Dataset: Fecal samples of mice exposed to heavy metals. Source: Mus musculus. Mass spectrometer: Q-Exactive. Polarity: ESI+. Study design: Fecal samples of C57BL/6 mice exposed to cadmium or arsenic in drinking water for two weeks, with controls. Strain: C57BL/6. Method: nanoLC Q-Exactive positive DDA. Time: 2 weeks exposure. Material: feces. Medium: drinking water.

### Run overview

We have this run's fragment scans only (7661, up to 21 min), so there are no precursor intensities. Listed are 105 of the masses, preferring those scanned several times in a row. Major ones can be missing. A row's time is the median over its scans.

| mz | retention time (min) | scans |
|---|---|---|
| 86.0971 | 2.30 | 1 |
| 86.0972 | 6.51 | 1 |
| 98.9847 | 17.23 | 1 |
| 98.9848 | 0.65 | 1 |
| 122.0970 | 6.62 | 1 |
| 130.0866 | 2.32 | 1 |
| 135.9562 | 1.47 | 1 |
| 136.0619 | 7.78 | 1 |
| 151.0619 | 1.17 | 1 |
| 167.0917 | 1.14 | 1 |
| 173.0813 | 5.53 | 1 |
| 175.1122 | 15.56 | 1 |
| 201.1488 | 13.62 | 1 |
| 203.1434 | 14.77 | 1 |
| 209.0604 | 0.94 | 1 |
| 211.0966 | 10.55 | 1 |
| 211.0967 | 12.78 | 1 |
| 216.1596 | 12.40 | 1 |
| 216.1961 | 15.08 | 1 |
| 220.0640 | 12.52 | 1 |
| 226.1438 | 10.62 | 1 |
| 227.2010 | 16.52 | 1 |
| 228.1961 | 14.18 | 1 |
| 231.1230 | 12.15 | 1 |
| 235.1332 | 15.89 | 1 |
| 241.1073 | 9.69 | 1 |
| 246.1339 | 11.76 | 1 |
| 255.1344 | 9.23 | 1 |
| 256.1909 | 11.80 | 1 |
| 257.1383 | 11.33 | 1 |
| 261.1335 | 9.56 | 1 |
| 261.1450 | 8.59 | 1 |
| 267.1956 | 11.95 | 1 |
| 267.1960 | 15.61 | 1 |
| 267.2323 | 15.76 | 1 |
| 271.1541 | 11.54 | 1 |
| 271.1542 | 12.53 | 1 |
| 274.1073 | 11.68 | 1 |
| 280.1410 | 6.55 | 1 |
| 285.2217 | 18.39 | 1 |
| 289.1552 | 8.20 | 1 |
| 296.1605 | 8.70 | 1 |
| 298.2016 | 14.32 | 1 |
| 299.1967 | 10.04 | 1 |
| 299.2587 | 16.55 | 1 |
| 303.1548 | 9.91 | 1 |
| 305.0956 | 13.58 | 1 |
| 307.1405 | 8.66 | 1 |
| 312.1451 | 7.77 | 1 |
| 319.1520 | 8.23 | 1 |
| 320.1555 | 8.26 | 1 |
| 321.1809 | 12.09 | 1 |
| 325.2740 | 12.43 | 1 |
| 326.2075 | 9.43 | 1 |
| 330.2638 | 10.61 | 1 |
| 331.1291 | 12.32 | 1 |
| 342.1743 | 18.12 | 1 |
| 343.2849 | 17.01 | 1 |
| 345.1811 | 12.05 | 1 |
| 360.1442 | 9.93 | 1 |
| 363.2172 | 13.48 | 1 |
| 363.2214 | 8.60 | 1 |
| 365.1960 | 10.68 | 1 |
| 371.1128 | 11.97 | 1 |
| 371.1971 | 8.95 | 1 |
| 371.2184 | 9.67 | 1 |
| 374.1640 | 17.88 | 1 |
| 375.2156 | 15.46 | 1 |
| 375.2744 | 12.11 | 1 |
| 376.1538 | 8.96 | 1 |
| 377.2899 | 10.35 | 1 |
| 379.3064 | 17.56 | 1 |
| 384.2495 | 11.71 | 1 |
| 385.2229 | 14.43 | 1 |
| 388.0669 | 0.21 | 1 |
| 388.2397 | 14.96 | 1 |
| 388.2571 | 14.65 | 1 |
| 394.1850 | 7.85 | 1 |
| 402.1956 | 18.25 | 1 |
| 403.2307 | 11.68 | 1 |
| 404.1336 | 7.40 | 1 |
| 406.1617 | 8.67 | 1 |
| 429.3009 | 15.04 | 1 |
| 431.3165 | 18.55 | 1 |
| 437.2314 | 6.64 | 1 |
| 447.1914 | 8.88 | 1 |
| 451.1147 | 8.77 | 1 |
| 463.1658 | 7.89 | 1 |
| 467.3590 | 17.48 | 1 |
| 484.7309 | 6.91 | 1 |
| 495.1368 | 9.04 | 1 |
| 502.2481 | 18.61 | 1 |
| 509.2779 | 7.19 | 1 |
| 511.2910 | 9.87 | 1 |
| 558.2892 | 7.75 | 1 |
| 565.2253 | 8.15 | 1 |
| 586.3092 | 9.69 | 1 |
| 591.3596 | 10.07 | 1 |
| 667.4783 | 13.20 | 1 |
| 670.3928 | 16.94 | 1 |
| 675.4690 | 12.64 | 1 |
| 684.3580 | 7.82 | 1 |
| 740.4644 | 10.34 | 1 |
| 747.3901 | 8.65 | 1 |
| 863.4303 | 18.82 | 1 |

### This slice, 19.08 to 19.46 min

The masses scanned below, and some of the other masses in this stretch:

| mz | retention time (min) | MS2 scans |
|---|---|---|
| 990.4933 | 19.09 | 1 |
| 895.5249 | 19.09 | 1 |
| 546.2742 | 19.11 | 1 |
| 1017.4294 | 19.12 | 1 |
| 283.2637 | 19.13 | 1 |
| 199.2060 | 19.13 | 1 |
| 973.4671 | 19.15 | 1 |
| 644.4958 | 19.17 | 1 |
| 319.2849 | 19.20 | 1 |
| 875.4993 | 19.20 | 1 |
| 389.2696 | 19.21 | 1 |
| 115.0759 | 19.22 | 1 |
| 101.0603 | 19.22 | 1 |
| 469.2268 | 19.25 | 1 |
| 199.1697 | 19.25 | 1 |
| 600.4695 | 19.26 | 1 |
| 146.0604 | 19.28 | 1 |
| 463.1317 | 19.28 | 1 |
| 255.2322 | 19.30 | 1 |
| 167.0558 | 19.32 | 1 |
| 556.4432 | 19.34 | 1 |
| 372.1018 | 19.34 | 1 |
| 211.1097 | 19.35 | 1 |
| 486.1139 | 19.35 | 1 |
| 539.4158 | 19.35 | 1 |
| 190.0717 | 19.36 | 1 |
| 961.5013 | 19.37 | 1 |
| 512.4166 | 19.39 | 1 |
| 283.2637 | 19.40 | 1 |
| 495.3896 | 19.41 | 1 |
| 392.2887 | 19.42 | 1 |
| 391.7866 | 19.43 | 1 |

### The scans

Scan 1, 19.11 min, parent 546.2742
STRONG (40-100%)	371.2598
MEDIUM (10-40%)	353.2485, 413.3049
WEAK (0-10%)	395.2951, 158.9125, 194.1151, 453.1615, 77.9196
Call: Best ion formula, uncertain: C26H44NO9S+.

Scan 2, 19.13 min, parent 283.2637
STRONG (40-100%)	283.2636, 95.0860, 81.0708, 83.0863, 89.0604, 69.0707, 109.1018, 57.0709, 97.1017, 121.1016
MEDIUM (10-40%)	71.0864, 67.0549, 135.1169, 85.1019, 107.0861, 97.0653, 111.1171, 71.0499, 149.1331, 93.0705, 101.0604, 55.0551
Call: C18H35O2+; most likely C18H34O2 as [M+H]+. No structure assigned.

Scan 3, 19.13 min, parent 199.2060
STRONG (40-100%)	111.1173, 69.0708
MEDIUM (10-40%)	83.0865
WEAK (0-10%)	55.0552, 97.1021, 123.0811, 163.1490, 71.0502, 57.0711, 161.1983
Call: C13H27O+; most likely C13H26O as [M+H]+. No structure assigned.

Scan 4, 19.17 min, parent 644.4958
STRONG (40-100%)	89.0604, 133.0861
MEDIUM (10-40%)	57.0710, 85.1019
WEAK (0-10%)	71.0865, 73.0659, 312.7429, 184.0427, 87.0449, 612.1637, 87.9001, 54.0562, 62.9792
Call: Tentatively CCCCCCCCCCCCOCCOCCOCCOCCOCCOCCOCCOCCOCCOCCO or a related isomer (C32H66O11, [M+NH4]+). Likely class: Organooxygen compounds.

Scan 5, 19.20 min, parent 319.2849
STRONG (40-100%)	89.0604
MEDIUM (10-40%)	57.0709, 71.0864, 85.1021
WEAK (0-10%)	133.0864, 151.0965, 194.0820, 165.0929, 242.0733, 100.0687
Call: [M+H]+ of Triethylene Glycol Monododecyl Ether (C18H38O4); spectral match. CCCCCCCCCCCCOCCOCCOCCO Branching and double-bond position are not determined by this spectrum.

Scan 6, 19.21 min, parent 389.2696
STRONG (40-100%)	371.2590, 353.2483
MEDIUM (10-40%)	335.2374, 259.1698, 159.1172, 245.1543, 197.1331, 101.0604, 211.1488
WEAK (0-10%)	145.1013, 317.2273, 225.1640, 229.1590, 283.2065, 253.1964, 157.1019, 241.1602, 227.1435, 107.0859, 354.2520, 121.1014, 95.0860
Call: The ion is C24H37O4+. Likely class: Steroids and steroid derivatives.

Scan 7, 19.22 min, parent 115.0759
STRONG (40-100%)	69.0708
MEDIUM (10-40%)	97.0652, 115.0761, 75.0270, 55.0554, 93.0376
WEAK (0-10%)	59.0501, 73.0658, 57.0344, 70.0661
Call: C6H11O2+; most likely C6H10O2 as [M+H]+. No structure assigned.
Structure candidates for C6H10O2 [M+H]+, most likely first: 0.07 hex-4-enoic acid, CC=CCCC(=O)O; 0.05 4-methyl-4-pentenoic acid, C=C(C)CCC(=O)O; 0.05 Hexane-2,5-dione, CC(=O)CCC(C)=O; 0.83 not listed

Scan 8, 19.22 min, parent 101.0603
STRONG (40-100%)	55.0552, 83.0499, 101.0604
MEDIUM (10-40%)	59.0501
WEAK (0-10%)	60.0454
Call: C5H9O2+; most likely C5H8O2 as [M+H]+. No structure assigned. Likely class: Lactones.
Structure candidates for C5H8O2 [M+H]+, most likely first: 0.27 Gamma-Valerolactone, CC1CCC(=O)O1; 0.04 4-ethyloxetan-2-one, CCC1CC(=O)O1; 0.04 5-valerolactone, O=C1CCCCO1; 0.04 pent-2-enoic acid, CCC=CC(=O)O; 0.61 not listed

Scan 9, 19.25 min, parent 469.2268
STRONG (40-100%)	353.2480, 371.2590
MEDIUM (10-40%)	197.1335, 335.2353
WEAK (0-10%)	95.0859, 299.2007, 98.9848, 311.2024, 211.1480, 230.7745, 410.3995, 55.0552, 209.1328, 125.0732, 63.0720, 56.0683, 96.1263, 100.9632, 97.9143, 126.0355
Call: By mass alone: 95.0859 C7H11+. Ranked ion formulas (unconfirmed): C24H39O5P2+, score 0.16.

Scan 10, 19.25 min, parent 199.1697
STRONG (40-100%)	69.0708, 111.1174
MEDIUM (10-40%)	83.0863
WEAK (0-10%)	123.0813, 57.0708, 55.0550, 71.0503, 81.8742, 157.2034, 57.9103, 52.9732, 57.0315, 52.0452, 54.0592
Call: The ion is C12H23O2+.
Structure candidates for C12H24O3 [M+H-H2O]+, most likely first: 0.16 CC(C)C(=O)OCC(C)(C)C(O)C(C)C; 0.84 not listed

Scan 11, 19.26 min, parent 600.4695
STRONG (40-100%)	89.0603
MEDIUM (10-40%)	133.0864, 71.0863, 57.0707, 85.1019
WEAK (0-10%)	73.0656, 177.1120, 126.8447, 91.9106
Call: C30H62O10, seen as [M+NH4]+. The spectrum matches Polidocanol, CCCCCCCCCCCCOCCOCCOCCOCCOCCOCCOCCOCCOCCO (MSI level 2). Chain isomers are possible.

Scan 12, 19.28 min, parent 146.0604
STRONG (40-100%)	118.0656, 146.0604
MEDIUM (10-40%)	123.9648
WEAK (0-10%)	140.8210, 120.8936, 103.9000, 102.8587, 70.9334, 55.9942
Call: The ion is C9H8NO+.

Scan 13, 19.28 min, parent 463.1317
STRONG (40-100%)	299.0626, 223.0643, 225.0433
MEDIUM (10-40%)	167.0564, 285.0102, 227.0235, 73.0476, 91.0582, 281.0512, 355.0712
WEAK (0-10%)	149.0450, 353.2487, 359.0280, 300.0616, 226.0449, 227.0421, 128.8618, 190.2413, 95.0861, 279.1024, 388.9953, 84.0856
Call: Level 2: C23H25F3N2O5S | [M+H-2H2O]+ | CC1CN(c2ccc(OC(F)(F)F)cc2)CC(C)N1S(=O)(=O)c1cccc2c1CC(C(=O)O)C2

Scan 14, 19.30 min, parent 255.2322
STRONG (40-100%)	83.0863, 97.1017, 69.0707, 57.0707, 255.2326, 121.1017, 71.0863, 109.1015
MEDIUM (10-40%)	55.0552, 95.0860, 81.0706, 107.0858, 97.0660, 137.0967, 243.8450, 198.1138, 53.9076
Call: The ion is C16H31O2+.

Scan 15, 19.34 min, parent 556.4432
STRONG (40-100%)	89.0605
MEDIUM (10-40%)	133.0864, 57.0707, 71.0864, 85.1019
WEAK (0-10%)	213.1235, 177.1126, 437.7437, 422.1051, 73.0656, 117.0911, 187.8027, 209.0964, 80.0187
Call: [M+NH4]+ of C28H58O9; probably Octaethylene glycol monododecyl ether, CCCCCCCCCCCCOCCOCCOCCOCCOCCOCCOCCOCCO or a near isomer.

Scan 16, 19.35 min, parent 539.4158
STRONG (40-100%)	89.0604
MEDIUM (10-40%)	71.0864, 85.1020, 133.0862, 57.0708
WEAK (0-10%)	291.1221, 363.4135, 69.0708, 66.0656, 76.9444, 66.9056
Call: Comes out with scan 15, and the two masses fit one molecule, C28H58O9, as [M+NH4]+ there and [M+H]+ here. [M+H]+ of C28H58O9; probably Octaethylene glycol monododecyl ether, CCCCCCCCCCCCOCCOCCOCCOCCOCCOCCOCCOCCO or a near isomer. Likely class: Organooxygen compounds.

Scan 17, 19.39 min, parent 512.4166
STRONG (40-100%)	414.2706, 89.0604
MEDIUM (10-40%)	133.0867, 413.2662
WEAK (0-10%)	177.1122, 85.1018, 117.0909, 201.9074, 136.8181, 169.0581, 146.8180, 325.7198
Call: Best ion formula, uncertain: C26H58NO8+. Some main peaks are unassigned, so the spectrum may be mixed.

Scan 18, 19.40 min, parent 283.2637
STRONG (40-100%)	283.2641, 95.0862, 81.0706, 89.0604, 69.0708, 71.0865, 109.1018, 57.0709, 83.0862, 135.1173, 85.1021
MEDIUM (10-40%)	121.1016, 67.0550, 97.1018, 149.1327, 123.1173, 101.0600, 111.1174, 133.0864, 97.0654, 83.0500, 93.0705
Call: C18H35O2+; most likely C18H34O2 as [M+H]+. No structure assigned.

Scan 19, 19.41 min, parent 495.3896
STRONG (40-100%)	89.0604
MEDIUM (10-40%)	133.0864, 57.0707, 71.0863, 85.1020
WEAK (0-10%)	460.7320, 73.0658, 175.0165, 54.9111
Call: C26H55O8+; most likely C26H54O8 as [M+H]+. No structure assigned. Likely class: Organooxygen compounds.
Structure candidates for C26H54O8 [M+H]+, most likely first: 0.50 Dodecylheptaglycol, CCCCCCCCCCCCOCCOCCOCCOCCOCCOCCOCCO; 0.50 not listed

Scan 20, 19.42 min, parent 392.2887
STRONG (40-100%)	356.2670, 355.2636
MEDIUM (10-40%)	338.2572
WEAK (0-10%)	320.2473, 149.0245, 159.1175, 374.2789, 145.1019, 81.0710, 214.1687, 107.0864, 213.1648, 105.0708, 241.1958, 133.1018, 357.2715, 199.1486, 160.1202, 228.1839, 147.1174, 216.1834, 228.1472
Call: Neutral losses: 3 H2O to 338.2572. The ion is C24H39O4+. The selected precursor is its M+1 isotope peak.

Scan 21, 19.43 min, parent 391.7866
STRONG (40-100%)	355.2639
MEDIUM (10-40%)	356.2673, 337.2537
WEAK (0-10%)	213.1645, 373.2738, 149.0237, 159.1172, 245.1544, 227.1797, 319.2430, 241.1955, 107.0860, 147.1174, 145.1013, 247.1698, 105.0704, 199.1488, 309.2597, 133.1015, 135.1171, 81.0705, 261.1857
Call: By mass alone: 159.1172 C12H15+, 107.0860 C8H11+.

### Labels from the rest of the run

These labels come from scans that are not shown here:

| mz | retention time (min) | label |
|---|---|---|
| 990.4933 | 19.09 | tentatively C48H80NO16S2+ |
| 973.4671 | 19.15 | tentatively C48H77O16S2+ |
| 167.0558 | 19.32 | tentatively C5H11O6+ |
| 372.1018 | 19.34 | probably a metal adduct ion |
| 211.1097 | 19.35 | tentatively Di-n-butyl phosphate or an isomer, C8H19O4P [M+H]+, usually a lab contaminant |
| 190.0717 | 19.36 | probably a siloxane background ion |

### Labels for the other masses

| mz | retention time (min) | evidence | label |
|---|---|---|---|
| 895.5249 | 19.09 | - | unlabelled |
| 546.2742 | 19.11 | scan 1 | tentatively C26H44NO9S+ |
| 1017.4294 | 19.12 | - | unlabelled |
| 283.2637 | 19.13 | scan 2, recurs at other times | probably C18H34O2 [M+H]+ (perhaps background, or a peak's tail) |
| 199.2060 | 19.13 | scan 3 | probably C13H26O [M+H]+ |
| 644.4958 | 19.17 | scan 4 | tentatively CCCCCCCCCCCCOCCOCCOCCOCCOCCOCCOCCOCCOCCOCCO or an isomer, C32H66O11 [M+NH4]+, usually a lab contaminant |
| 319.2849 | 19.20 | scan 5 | putatively Triethylene Glycol Monododecyl Ether or an isomer, C18H38O4 [M+H]+, usually a lab contaminant |
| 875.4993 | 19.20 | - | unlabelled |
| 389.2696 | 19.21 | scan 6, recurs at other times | C24H37O4+ (perhaps background, or a peak's tail) |
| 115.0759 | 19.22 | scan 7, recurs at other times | probably C6H10O2 [M+H]+ (perhaps background, or a peak's tail) |
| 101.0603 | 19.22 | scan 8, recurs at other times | probably C5H8O2 [M+H]+ (perhaps background, or a peak's tail) |
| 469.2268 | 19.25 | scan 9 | unlabelled |
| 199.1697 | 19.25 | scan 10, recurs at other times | C12H23O2+ (perhaps background, or a peak's tail) |
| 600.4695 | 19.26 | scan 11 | putatively Polidocanol or an isomer, C30H62O10 [M+NH4]+, usually a lab contaminant |
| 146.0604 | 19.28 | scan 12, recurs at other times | C9H8NO+ (perhaps background, or a peak's tail) |
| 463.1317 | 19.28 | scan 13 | putatively CC1CN(c2ccc(OC(F)(F)F)cc2)CC(C)N1S(=O)(=O)c1cccc2c1CC(C(=O)O)C2, C23H25F3N2O5S [M+H-2H2O]+ |
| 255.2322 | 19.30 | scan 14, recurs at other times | C16H31O2+ (perhaps background, or a peak's tail) |
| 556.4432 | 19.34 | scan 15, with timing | probably [M+NH4]+ of the molecule that gives 539.4158 (likely Octaethylene glycol monododecyl ether or an isomer), usually a lab contaminant |
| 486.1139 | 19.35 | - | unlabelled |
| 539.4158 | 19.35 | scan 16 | likely Octaethylene glycol monododecyl ether or an isomer, C28H58O9 [M+H]+, usually a lab contaminant |
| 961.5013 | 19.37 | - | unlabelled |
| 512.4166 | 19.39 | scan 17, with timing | probably [M+NH4]+ of the molecule that gives 495.3896 (C26H54O8) |
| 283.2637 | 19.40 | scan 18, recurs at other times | probably C18H34O2 [M+H]+ (perhaps background, or a peak's tail) |
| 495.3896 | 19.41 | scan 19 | probably C26H54O8 [M+H]+ |
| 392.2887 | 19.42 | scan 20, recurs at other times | perhaps an isotope peak of C24H39O4+ (perhaps background, or a peak's tail) |
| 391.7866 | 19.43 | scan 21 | unlabelled |

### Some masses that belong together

- At 19.35 min, 2 masses probably come from one molecule, likely Octaethylene glycol monododecyl ether or an isomer (C28H58O9), usually a lab contaminant: 539.4158 [M+H]+ and 556.4432 [M+NH4]+.
- At 19.41 min, 2 masses probably come from one molecule, C26H54O8: 495.3896 [M+H]+ and 512.4166 [M+NH4]+.